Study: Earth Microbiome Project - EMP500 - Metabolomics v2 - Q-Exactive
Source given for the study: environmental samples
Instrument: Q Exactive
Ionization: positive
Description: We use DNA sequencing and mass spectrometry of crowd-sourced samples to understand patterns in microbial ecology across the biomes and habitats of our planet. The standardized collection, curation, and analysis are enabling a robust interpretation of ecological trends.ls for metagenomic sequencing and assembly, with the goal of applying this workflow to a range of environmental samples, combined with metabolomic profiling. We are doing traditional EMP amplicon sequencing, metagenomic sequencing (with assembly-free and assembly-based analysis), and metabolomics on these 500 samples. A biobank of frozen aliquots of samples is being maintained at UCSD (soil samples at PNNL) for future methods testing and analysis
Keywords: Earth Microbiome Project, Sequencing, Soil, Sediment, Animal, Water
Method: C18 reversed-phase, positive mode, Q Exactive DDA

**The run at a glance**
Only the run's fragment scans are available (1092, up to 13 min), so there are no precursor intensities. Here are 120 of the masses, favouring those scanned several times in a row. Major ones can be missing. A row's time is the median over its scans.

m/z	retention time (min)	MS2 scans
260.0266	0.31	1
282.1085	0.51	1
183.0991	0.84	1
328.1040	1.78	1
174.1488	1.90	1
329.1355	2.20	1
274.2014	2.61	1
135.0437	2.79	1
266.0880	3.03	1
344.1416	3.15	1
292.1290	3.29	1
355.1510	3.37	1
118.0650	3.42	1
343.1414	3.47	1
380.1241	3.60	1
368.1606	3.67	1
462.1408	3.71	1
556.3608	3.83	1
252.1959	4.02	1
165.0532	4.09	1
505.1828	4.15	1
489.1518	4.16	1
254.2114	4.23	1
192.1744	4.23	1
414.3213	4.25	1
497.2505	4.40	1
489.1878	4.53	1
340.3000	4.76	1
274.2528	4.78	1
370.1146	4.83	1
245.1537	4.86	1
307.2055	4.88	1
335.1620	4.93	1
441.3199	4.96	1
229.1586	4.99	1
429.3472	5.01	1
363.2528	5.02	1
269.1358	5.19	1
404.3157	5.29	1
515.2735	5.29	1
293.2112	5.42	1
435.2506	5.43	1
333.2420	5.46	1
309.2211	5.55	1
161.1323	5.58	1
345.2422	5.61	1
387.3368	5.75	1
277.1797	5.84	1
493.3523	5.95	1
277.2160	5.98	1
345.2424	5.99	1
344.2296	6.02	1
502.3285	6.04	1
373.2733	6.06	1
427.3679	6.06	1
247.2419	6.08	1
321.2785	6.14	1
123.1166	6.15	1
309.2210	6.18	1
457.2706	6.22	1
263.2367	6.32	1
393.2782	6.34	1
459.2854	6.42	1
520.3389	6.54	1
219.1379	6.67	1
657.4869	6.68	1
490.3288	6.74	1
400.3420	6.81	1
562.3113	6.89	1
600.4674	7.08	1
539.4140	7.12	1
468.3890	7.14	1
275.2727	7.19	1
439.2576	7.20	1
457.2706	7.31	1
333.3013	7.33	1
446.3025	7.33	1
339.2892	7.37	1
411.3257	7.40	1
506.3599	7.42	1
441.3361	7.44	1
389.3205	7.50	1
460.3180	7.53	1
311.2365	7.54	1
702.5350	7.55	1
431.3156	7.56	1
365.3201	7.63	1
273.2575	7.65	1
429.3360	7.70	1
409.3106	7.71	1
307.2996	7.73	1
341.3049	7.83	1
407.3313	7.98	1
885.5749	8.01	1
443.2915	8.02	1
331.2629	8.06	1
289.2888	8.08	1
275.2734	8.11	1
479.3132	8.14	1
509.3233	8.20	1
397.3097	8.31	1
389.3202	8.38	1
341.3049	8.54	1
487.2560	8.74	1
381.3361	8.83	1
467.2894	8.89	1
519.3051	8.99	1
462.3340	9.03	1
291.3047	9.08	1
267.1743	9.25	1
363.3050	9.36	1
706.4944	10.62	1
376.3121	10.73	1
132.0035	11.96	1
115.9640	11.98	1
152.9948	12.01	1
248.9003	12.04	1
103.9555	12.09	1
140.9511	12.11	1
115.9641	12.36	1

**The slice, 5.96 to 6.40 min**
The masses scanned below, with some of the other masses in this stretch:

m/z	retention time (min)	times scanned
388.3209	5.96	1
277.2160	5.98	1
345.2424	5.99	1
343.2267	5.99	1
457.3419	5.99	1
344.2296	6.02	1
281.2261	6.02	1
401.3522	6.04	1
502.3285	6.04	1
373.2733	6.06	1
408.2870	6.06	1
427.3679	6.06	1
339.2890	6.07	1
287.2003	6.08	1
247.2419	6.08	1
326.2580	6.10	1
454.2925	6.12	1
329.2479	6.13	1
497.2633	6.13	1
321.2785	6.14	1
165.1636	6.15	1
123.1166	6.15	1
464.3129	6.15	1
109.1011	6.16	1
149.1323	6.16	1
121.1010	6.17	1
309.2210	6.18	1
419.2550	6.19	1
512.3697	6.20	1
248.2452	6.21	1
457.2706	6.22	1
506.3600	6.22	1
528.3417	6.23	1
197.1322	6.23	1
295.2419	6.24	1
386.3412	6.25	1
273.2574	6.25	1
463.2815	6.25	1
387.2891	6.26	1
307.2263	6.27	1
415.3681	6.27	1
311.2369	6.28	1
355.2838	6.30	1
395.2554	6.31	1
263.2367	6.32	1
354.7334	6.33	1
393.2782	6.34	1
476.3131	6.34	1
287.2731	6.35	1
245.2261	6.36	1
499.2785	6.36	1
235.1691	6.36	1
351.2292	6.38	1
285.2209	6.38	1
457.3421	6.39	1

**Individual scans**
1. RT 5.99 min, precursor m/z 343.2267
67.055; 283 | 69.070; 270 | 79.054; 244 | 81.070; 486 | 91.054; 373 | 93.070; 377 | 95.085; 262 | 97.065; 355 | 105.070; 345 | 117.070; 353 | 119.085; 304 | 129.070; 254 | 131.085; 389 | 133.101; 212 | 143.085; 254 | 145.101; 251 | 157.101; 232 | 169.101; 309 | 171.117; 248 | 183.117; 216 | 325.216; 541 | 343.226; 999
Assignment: Composition C22H31O3+; not identified further.
Assigned peaks: m/z 343.226 C22H31O3+ (precursor); m/z 325.216 C22H29O2+ (H2O lost); m/z 183.117 C14H15+; m/z 171.117 C13H15+; m/z 169.101 C13H13+; m/z 157.101 C12H13+; m/z 145.101 C11H13+; m/z 143.085 C11H11+; m/z 133.101 C10H13+; m/z 131.085 C10H11+; m/z 129.070 C10H9+; m/z 119.085 C9H11+; m/z 117.070 C9H9+; m/z 105.070 C8H9+; m/z 97.065 C6H9O+; m/z 95.085 C7H11+; m/z 93.070 C7H9+; m/z 91.054 C7H7+; m/z 81.070 C6H9+; m/z 79.054 C6H7+; m/z 69.070 C5H9+; m/z 67.055 C5H7+

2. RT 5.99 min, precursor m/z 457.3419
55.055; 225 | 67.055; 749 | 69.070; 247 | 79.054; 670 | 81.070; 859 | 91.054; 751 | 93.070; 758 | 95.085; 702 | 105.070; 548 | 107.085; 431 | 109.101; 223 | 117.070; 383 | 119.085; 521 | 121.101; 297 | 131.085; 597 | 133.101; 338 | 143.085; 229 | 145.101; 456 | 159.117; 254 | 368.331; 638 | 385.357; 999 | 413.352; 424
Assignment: Best ion formula, uncertain: C28H45N2O3+.
Assigned peaks: m/z 413.352 C27H45N2O+ (CO2 lost); m/z 385.357 C26H45N2+ (C2O3 lost); m/z 368.331 C26H42N+ (C2H3NO3 lost); m/z 159.117 C12H15+; m/z 145.101 C11H13+; m/z 143.085 C11H11+; m/z 133.101 C10H13+; m/z 131.085 C10H11+; m/z 119.085 C9H11+; m/z 117.070 C9H9+; m/z 109.101 C8H13+; m/z 107.085 C8H11+; m/z 105.070 C8H9+; m/z 95.085 C7H11+; m/z 93.070 C7H9+; m/z 91.054 C7H7+; m/z 81.070 C6H9+; m/z 79.054 C6H7+; m/z 69.070 C5H9+; m/z 67.055 C5H7+; m/z 55.055 C4H7+

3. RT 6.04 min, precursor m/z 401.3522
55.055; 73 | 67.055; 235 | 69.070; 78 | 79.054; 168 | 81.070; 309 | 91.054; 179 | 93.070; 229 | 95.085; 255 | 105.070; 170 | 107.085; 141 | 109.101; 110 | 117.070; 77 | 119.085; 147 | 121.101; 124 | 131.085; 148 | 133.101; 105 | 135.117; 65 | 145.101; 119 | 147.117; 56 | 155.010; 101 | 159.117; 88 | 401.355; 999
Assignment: Candidate ion formulas, none certain: C26H45N2O+ 0.72. Top candidate: [M+H]+ of C26H44N2O. Assuming C26H45N2O+: peaks explained: 159.117 C12H15+, 147.117 C11H15+, 145.101 C11H13+, 135.117 C10H15+, 133.101 C10H13+, 131.085 C10H11+, 119.085 C9H11+, 117.070 C9H9+, 109.101 C8H13+, 107.085 C8H11+, 105.070 C8H9+, 95.085 C7H11+, 93.070 C7H9+, 91.054 C7H7+, 81.070 C6H9+, 79.054 C6H7+, 69.070 C5H9+, 67.055 C5H7+, 55.055 C4H7+.

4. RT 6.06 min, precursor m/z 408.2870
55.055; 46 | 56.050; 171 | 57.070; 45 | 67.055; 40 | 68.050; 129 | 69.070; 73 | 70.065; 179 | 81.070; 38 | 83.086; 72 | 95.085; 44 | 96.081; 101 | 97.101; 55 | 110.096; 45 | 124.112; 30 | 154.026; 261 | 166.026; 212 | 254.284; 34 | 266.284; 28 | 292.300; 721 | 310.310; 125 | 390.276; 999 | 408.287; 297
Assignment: C20H43NO5P+; most likely C20H42NO5P as [M+H]+. No structure assigned.
Assigned peaks: m/z 408.287 C20H43NO5P+ (precursor); m/z 390.276 C20H41NO4P+ (H2O lost); m/z 310.310 C20H40NO+ (H3PO4 lost); m/z 166.026 C4H9NO4P+; m/z 154.026 C3H9NO4P+; m/z 110.096 C7H12N+; m/z 97.101 C7H13+; m/z 96.081 C6H10N+; m/z 95.085 C7H11+; m/z 83.086 C6H11+; m/z 70.065 C4H8N+; m/z 69.070 C5H9+; m/z 68.050 C4H6N+; m/z 67.055 C5H7+; m/z 57.070 C4H9+; m/z 56.050 C3H6N+; m/z 55.055 C4H7+

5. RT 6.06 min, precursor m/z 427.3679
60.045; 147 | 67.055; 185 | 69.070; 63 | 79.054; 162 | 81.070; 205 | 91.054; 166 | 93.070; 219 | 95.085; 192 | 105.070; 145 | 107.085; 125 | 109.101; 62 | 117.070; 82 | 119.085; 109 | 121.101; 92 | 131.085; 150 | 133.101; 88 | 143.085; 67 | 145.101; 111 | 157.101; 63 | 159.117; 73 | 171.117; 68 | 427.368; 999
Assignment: Candidate ion formulas, none certain: C28H47N2O+ 0.78. Top candidate: [M+H]+ of C28H46N2O. Assuming C28H47N2O+: assigned product ions: 171.117 C13H15+, 159.117 C12H15+, 157.101 C12H13+, 145.101 C11H13+, 143.085 C11H11+, 133.101 C10H13+, 131.085 C10H11+, 119.085 C9H11+, 117.070 C9H9+, 109.101 C8H13+, 107.085 C8H11+, 105.070 C8H9+, 95.085 C7H11+, 93.070 C7H9+, 91.054 C7H7+, 81.070 C6H9+, 79.054 C6H7+, 69.070 C5H9+, 67.055 C5H7+, 60.045 C2H6NO+.

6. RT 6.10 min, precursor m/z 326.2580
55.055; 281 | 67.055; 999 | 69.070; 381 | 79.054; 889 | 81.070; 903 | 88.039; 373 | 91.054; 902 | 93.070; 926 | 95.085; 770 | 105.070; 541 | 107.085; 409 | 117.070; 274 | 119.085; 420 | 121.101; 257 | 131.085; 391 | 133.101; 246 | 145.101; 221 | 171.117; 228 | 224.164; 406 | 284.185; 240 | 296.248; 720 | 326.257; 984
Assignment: Mass differences fit CH2O to 296.248. Small ions: 171.117 C13H15+, 145.101 C11H13+, 133.101 C10H13+, 131.085 C10H11+, 119.085 C9H11+, 117.070 C9H9+, 107.085 C8H11+, 105.070 C8H9+, 95.085 C7H11+, 93.070 C7H9+, 91.054 C7H7+, 88.039 C3H6NO2+, 81.070 C6H9+, 79.054 C6H7+, 69.070 C5H9+, 67.055 C5H7+.

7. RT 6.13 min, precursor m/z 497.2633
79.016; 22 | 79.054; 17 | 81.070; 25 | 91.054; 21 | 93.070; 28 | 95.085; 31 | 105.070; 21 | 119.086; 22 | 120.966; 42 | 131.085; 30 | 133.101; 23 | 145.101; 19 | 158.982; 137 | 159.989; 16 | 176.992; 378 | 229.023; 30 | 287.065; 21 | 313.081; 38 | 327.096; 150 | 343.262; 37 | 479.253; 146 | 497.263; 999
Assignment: Mass differences fit H2O to 479.253. Small ions: 145.101 C11H13+, 133.101 C10H13+, 131.085 C10H11+, 119.086 C9H11+, 105.070 C8H9+, 95.085 C7H11+, 93.070 C7H9+, 91.054 C7H7+, 81.070 C6H9+. Candidate ion formulas, none certain: C24H43NaO7P+ 0.24.

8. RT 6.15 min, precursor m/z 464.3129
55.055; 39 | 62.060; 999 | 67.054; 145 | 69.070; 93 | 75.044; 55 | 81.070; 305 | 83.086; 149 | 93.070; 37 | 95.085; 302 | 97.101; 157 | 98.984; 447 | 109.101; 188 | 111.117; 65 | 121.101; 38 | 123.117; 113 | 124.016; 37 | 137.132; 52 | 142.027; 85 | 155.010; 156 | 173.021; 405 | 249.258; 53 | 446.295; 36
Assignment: Tentatively the lipid LPE O-18:2 (C23H46NO6P, [M+H]+).
Assigned peaks: m/z 249.258 C18H33+; m/z 173.021 C3H10O6P+; m/z 155.010 C3H8O5P+; m/z 142.027 C2H9NO4P+; m/z 137.132 C10H17+; m/z 123.117 C9H15+; m/z 111.117 C8H15+; m/z 109.101 C8H13+; m/z 98.984 H4O4P+; m/z 97.101 C7H13+; m/z 95.085 C7H11+; m/z 83.086 C6H11+; m/z 81.070 C6H9+; m/z 75.044 C3H7O2+; m/z 69.070 C5H9+; m/z 67.054 C5H7+; m/z 62.060 C2H8NO+

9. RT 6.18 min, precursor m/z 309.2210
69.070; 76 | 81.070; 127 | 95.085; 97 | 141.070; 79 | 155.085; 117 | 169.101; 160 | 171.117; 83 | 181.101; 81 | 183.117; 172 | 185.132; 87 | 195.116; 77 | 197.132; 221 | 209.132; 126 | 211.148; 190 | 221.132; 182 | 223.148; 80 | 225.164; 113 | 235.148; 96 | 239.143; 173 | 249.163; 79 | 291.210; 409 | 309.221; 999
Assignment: Composition C22H29O+; not identified further.
Assigned peaks: m/z 309.221 C22H29O+ (precursor); m/z 291.210 C22H27+ (H2O lost); m/z 249.163 C19H21+ (C3H8O lost); m/z 239.143 C17H19O+ (C5H10 lost); m/z 235.148 C18H19+ (C4H10O lost); m/z 225.164 C17H21+ (C5H8O lost); m/z 223.148 C17H19+ (C5H10O lost); m/z 221.132 C17H17+ (C5H12O lost); m/z 211.148 C16H19+ (C6H10O lost); m/z 209.132 C16H17+; m/z 197.132 C15H17+; m/z 195.116 C15H15+; m/z 185.132 C14H17+; m/z 183.117 C14H15+; m/z 181.101 C14H13+; m/z 171.117 C13H15+; m/z 169.101 C13H13+; m/z 155.085 C12H11+; m/z 141.070 C11H9+; m/z 95.085 C7H11+; m/z 81.070 C6H9+; m/z 69.070 C5H9+

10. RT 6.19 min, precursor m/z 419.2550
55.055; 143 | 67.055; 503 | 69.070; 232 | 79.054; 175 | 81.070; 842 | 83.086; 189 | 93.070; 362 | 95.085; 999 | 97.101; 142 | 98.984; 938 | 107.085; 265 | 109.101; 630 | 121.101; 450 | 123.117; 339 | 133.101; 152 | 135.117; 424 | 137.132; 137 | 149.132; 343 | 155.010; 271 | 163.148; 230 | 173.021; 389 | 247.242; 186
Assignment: Tentatively the lipid LPA O-18:3 (C21H39O6P, [M+H]+).
Assigned peaks: m/z 247.242 C18H31+; m/z 173.021 C3H10O6P+; m/z 163.148 C12H19+; m/z 155.010 C3H8O5P+; m/z 149.132 C11H17+; m/z 137.132 C10H17+; m/z 135.117 C10H15+; m/z 133.101 C10H13+; m/z 123.117 C9H15+; m/z 109.101 C8H13+; m/z 107.085 C8H11+; m/z 98.984 H4O4P+; m/z 97.101 C7H13+; m/z 95.085 C7H11+; m/z 93.070 C7H9+; m/z 83.086 C6H11+; m/z 81.070 C6H9+; m/z 79.054 C6H7+; m/z 69.070 C5H9+; m/z 67.055 C5H7+; m/z 55.055 C4H7+

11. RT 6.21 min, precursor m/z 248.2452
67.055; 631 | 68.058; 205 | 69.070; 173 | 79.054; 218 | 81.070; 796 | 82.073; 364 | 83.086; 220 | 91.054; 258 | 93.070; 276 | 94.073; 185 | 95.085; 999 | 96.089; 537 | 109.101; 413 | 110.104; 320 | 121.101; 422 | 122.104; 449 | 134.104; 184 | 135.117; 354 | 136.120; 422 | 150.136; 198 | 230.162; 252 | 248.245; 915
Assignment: Best ion formula, uncertain: C18H31+. What was isolated is the M+1 isotope of that ion.

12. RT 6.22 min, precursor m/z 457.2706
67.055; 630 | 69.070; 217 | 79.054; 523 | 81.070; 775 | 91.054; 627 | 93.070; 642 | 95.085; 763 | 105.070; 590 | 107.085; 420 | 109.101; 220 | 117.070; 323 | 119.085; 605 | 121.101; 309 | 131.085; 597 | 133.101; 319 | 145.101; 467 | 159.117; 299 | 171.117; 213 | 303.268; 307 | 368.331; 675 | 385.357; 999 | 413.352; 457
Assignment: Small ions: 171.117 C13H15+, 159.117 C12H15+, 145.101 C11H13+, 133.101 C10H13+, 131.085 C10H11+, 119.085 C9H11+, 117.070 C9H9+, 109.101 C8H13+, 107.085 C8H11+, 105.070 C8H9+, 95.085 C7H11+, 93.070 C7H9+, 91.054 C7H7+, 81.070 C6H9+, 79.054 C6H7+, 69.070 C5H9+, 67.055 C5H7+.

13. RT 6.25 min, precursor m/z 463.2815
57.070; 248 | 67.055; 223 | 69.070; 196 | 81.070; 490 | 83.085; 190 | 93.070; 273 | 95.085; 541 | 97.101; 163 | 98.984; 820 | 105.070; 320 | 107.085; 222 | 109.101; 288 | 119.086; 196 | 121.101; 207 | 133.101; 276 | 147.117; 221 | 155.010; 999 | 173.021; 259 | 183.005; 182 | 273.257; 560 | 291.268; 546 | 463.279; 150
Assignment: C23H44O7P+; most likely C23H43O7P as [M+H]+. No structure assigned. Likely class: Glycerophospholipids.
Assigned peaks: m/z 463.279 C23H44O7P+ (precursor); m/z 291.268 C20H35O+; m/z 273.257 C20H33+; m/z 183.005 C4H8O6P+; m/z 173.021 C3H10O6P+; m/z 155.010 C3H8O5P+; m/z 147.117 C11H15+; m/z 133.101 C10H13+; m/z 119.086 C9H11+; m/z 109.101 C8H13+; m/z 107.085 C8H11+; m/z 105.070 C8H9+; m/z 98.984 H4O4P+; m/z 97.101 C7H13+; m/z 95.085 C7H11+; m/z 93.070 C7H9+; m/z 83.085 C6H11+; m/z 81.070 C6H9+; m/z 69.070 C5H9+; m/z 67.055 C5H7+; m/z 57.070 C4H9+

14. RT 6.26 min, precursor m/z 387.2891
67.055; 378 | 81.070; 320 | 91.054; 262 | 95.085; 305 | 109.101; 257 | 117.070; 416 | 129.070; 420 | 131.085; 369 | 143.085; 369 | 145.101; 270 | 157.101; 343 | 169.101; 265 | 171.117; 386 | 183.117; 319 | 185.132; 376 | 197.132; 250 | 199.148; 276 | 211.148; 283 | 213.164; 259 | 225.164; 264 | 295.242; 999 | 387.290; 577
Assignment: Composition C25H39O3+; not identified further.
Assigned peaks: m/z 387.290 C25H39O3+ (precursor); m/z 295.242 C22H31+ (C3H8O3 lost); m/z 225.164 C17H21+; m/z 213.164 C16H21+; m/z 211.148 C16H19+; m/z 199.148 C15H19+; m/z 197.132 C15H17+; m/z 185.132 C14H17+; m/z 183.117 C14H15+; m/z 171.117 C13H15+; m/z 169.101 C13H13+; m/z 157.101 C12H13+; m/z 145.101 C11H13+; m/z 143.085 C11H11+; m/z 131.085 C10H11+; m/z 129.070 C10H9+; m/z 117.070 C9H9+; m/z 109.101 C8H13+; m/z 95.085 C7H11+; m/z 91.054 C7H7+; m/z 81.070 C6H9+; m/z 67.055 C5H7+

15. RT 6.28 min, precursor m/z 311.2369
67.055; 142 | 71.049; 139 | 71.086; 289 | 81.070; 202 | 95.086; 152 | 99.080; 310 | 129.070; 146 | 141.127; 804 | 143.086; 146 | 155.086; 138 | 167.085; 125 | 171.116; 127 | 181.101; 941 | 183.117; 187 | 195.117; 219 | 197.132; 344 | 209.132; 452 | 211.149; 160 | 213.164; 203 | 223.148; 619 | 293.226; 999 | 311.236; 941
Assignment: Composition C22H31O+; not identified further.
Assigned peaks: m/z 311.236 C22H31O+ (precursor); m/z 293.226 C22H29+ (H2O lost); m/z 223.148 C17H19+ (C5H12O lost); m/z 213.164 C16H21+ (C6H10O lost); m/z 211.149 C16H19+; m/z 209.132 C16H17+; m/z 197.132 C15H17+; m/z 195.117 C15H15+; m/z 183.117 C14H15+; m/z 181.101 C14H13+; m/z 171.116 C13H15+; m/z 167.085 C13H11+; m/z 155.086 C12H11+; m/z 143.086 C11H11+; m/z 141.127 C9H17O+; m/z 129.070 C10H9+; m/z 99.080 C6H11O+; m/z 95.086 C7H11+; m/z 81.070 C6H9+; m/z 71.086 C5H11+; m/z 71.049 C4H7O+; m/z 67.055 C5H7+

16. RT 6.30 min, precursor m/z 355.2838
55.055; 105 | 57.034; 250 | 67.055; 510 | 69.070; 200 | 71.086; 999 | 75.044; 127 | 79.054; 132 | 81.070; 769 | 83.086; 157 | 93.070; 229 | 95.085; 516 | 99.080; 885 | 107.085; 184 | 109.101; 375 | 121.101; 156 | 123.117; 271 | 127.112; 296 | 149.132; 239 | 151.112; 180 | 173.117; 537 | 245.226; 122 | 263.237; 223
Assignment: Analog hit: MG 18:1 | [M+H-H2O]+ | delta +15.9949 | +O. That gives C21H39O4+. The formula is firmer than the structure.
Assigned peaks: m/z 263.237 C18H31O+ (C3H8O3 lost); m/z 151.112 C10H15O+; m/z 149.132 C11H17+; m/z 127.112 C8H15O+; m/z 123.117 C9H15+; m/z 109.101 C8H13+; m/z 107.085 C8H11+; m/z 99.080 C6H11O+; m/z 95.085 C7H11+; m/z 93.070 C7H9+; m/z 83.086 C6H11+; m/z 81.070 C6H9+; m/z 79.054 C6H7+; m/z 71.086 C5H11+; m/z 69.070 C5H9+; m/z 67.055 C5H7+; m/z 57.034 C3H5O+; m/z 55.055 C4H7+

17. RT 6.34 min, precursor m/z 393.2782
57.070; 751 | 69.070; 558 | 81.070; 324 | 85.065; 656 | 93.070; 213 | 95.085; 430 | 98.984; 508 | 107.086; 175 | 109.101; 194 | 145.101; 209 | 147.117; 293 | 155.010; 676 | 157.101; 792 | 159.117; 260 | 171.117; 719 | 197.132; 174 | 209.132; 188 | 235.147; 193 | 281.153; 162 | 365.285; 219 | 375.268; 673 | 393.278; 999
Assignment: The ion is best explained as C27H37O2+.
Assigned peaks: m/z 393.278 C27H37O2+ (precursor); m/z 375.268 C27H35O+ (H2O lost); m/z 365.285 C26H37O+ (CO lost); m/z 281.153 C19H21O2+; m/z 235.147 C18H19+; m/z 209.132 C16H17+; m/z 197.132 C15H17+; m/z 171.117 C13H15+; m/z 159.117 C12H15+; m/z 157.101 C12H13+; m/z 147.117 C11H15+; m/z 145.101 C11H13+; m/z 109.101 C8H13+; m/z 107.086 C8H11+; m/z 95.085 C7H11+; m/z 93.070 C7H9+; m/z 85.065 C5H9O+; m/z 81.070 C6H9+; m/z 69.070 C5H9+; m/z 57.070 C4H9+

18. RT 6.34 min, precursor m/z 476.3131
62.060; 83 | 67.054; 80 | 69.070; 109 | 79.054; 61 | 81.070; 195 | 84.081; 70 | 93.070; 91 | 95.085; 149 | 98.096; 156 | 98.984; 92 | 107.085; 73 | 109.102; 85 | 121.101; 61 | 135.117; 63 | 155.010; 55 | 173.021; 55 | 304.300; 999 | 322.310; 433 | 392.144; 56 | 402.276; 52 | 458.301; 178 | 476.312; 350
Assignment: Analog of LPE O-18:2; mass difference +12.0000, +C. That gives C24H46NO6P ([M+H]+). The scaffold is a hypothesis.
Assigned peaks: m/z 476.312 C24H47NO6P+ (precursor); m/z 458.301 C24H45NO5P+ (H2O lost); m/z 402.276 C21H41NO4P+ (C3H6O2 lost); m/z 322.310 C21H40NO+; m/z 304.300 C21H38N+; m/z 173.021 C3H10O6P+; m/z 155.010 C3H8O5P+; m/z 135.117 C10H15+; m/z 109.102 C8H13+; m/z 107.085 C8H11+; m/z 98.984 H4O4P+; m/z 95.085 C7H11+; m/z 93.070 C7H9+; m/z 84.081 C5H10N+; m/z 81.070 C6H9+; m/z 79.054 C6H7+

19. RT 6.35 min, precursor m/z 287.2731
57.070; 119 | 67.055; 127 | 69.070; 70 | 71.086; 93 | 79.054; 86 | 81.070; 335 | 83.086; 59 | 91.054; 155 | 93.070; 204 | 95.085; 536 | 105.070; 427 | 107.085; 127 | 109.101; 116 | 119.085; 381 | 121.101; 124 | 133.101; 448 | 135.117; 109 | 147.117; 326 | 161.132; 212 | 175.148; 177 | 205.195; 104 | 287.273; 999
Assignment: Composition C21H35+; not identified further.
Assigned peaks: m/z 287.273 C21H35+ (precursor); m/z 205.195 C15H25+ (C6H10 lost); m/z 175.148 C13H19+; m/z 161.132 C12H17+; m/z 147.117 C11H15+; m/z 135.117 C10H15+; m/z 133.101 C10H13+; m/z 119.085 C9H11+; m/z 109.101 C8H13+; m/z 107.085 C8H11+; m/z 105.070 C8H9+; m/z 95.085 C7H11+; m/z 93.070 C7H9+; m/z 91.054 C7H7+; m/z 83.086 C6H11+; m/z 81.070 C6H9+; m/z 79.054 C6H7+; m/z 71.086 C5H11+; m/z 69.070 C5H9+; m/z 67.055 C5H7+; m/z 57.070 C4H9+

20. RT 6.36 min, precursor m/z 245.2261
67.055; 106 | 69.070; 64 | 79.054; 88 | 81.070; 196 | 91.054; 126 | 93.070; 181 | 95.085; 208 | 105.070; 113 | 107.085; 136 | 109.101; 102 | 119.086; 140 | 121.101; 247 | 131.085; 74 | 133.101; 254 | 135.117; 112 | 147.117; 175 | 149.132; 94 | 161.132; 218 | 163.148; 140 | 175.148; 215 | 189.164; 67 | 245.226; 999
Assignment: Composition C18H29+; not identified further.
Assigned peaks: m/z 245.226 C18H29+ (precursor); m/z 189.164 C14H21+ (C4H8 lost); m/z 175.148 C13H19+ (C5H10 lost); m/z 163.148 C12H19+ (C6H10 lost); m/z 161.132 C12H17+ (C6H12 lost); m/z 149.132 C11H17+ (C7H12 lost); m/z 147.117 C11H15+ (C7H14 lost); m/z 135.117 C10H15+; m/z 133.101 C10H13+; m/z 131.085 C10H11+; m/z 119.086 C9H11+; m/z 109.101 C8H13+; m/z 107.085 C8H11+; m/z 105.070 C8H9+; m/z 95.085 C7H11+; m/z 93.070 C7H9+; m/z 91.054 C7H7+; m/z 81.070 C6H9+; m/z 79.054 C6H7+; m/z 69.070 C5H9+; m/z 67.055 C5H7+

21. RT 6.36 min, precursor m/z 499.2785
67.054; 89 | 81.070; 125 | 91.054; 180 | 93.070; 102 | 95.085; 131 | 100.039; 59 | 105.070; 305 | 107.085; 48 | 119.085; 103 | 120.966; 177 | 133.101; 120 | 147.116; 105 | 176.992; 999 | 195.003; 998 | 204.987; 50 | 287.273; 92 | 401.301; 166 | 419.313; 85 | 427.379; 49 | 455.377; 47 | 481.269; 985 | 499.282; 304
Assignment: Best ion formula, uncertain: C24H45NaO7P+. This ion alone may not settle the call.
Assigned peaks: m/z 499.282 C24H45NaO7P+ (precursor); m/z 481.269 C24H43NaO6P+ (H2O lost); m/z 419.313 C24H44NaO4+ (HPO3 lost); m/z 287.273 C21H35+; m/z 204.987 C4H7NaO6P+; m/z 195.003 C3H9NaO6P+; m/z 176.992 C3H7NaO5P+; m/z 147.116 C11H15+; m/z 133.101 C10H13+; m/z 119.085 C9H11+; m/z 107.085 C8H11+; m/z 105.070 C8H9+; m/z 95.085 C7H11+; m/z 93.070 C7H9+; m/z 91.054 C7H7+; m/z 81.070 C6H9+; m/z 67.054 C5H7+

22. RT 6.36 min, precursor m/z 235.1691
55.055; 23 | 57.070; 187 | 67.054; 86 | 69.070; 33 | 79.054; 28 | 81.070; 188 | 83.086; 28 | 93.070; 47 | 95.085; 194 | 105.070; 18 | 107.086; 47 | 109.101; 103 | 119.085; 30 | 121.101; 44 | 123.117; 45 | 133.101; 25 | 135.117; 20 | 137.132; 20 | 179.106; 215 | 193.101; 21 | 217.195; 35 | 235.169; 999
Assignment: C15H23O2+; most likely C15H22O2 as [M+H]+. No structure assigned.
Chance of each structure for C15H22O2 [M+H]+: 22% 3,5-Ditert-butyl-4-hydroxybenzaldehyde, CC(C)(C)c1cc(C=O)cc(C(C)(C)C)c1O; 13% 3,5-Di-tert-butylsalicylaldehyde, CC(C)(C)c1cc(C=O)c(O)c(C(C)(C)C)c1; 4% 3,5-Di-tert-butylbenzoic acid, CC(C)(C)c1cc(C(=O)O)cc(C(C)(C)C)c1; 61% none of these
Assigned peaks: m/z 235.169 C15H23O2+ (precursor); m/z 179.106 C11H15O2+ (C4H8 lost); m/z 137.132 C10H17+ (C5H6O2 lost); m/z 135.117 C10H15+; m/z 133.101 C10H13+; m/z 123.117 C9H15+; m/z 119.085 C9H11+; m/z 109.101 C8H13+; m/z 107.086 C8H11+; m/z 105.070 C8H9+; m/z 95.085 C7H11+; m/z 93.070 C7H9+; m/z 83.086 C6H11+; m/z 81.070 C6H9+; m/z 79.054 C6H7+; m/z 69.070 C5H9+; m/z 67.054 C5H7+; m/z 57.070 C4H9+; m/z 55.055 C4H7+

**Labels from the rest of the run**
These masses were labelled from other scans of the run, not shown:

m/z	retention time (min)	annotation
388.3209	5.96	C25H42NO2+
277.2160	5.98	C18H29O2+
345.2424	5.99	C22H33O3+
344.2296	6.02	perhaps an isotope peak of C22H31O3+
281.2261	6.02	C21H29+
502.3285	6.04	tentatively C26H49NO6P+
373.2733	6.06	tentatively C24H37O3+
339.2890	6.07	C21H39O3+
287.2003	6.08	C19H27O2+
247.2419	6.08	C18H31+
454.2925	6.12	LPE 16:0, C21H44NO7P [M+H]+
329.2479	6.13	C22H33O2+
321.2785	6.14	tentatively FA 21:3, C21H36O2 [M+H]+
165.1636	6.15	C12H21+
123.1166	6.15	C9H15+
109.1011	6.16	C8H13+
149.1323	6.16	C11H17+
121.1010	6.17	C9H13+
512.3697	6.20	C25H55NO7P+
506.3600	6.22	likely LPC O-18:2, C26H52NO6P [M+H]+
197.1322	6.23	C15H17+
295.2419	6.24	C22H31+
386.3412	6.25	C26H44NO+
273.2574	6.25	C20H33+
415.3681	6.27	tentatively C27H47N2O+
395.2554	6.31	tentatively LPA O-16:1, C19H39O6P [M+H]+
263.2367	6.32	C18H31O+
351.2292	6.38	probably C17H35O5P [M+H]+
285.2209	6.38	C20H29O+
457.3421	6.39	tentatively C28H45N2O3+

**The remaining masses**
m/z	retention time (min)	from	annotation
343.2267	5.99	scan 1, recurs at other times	C22H31O3+ (perhaps background, or a peak's tail)
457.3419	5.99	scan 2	tentatively C28H45N2O3+
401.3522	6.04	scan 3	unknown
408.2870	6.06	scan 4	probably C20H42NO5P [M+H]+
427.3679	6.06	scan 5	unknown
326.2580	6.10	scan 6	unknown
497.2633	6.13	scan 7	unknown
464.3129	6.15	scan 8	tentatively LPE O-18:2, C23H46NO6P [M+H]+
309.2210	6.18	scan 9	C22H29O+
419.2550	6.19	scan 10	tentatively LPA O-18:3, C21H39O6P [M+H]+
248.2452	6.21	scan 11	perhaps an isotope peak of C18H31+
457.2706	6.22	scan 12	unknown
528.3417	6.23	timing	probably [M+Na]+ of the molecule that gives 506.3600 (likely LPC O-18:2)
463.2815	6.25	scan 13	probably C23H43O7P [M+H]+
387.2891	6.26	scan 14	C25H39O3+
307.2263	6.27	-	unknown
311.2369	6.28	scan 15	C22H31O+
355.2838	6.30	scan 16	C21H39O4+
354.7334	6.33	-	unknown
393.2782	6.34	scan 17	C27H37O2+
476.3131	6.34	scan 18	probably C24H46NO6P [M+H]+
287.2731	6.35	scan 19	C21H35+
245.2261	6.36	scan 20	C18H29+
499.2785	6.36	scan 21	tentatively C24H45NaO7P+
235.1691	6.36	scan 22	probably C15H22O2 [M+H]+

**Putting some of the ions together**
- At 6.22 min, 2 masses probably come from one molecule, likely LPC O-18:2 (C26H52NO6P): 506.3600 [M+H]+ and 528.3417 [M+Na]+.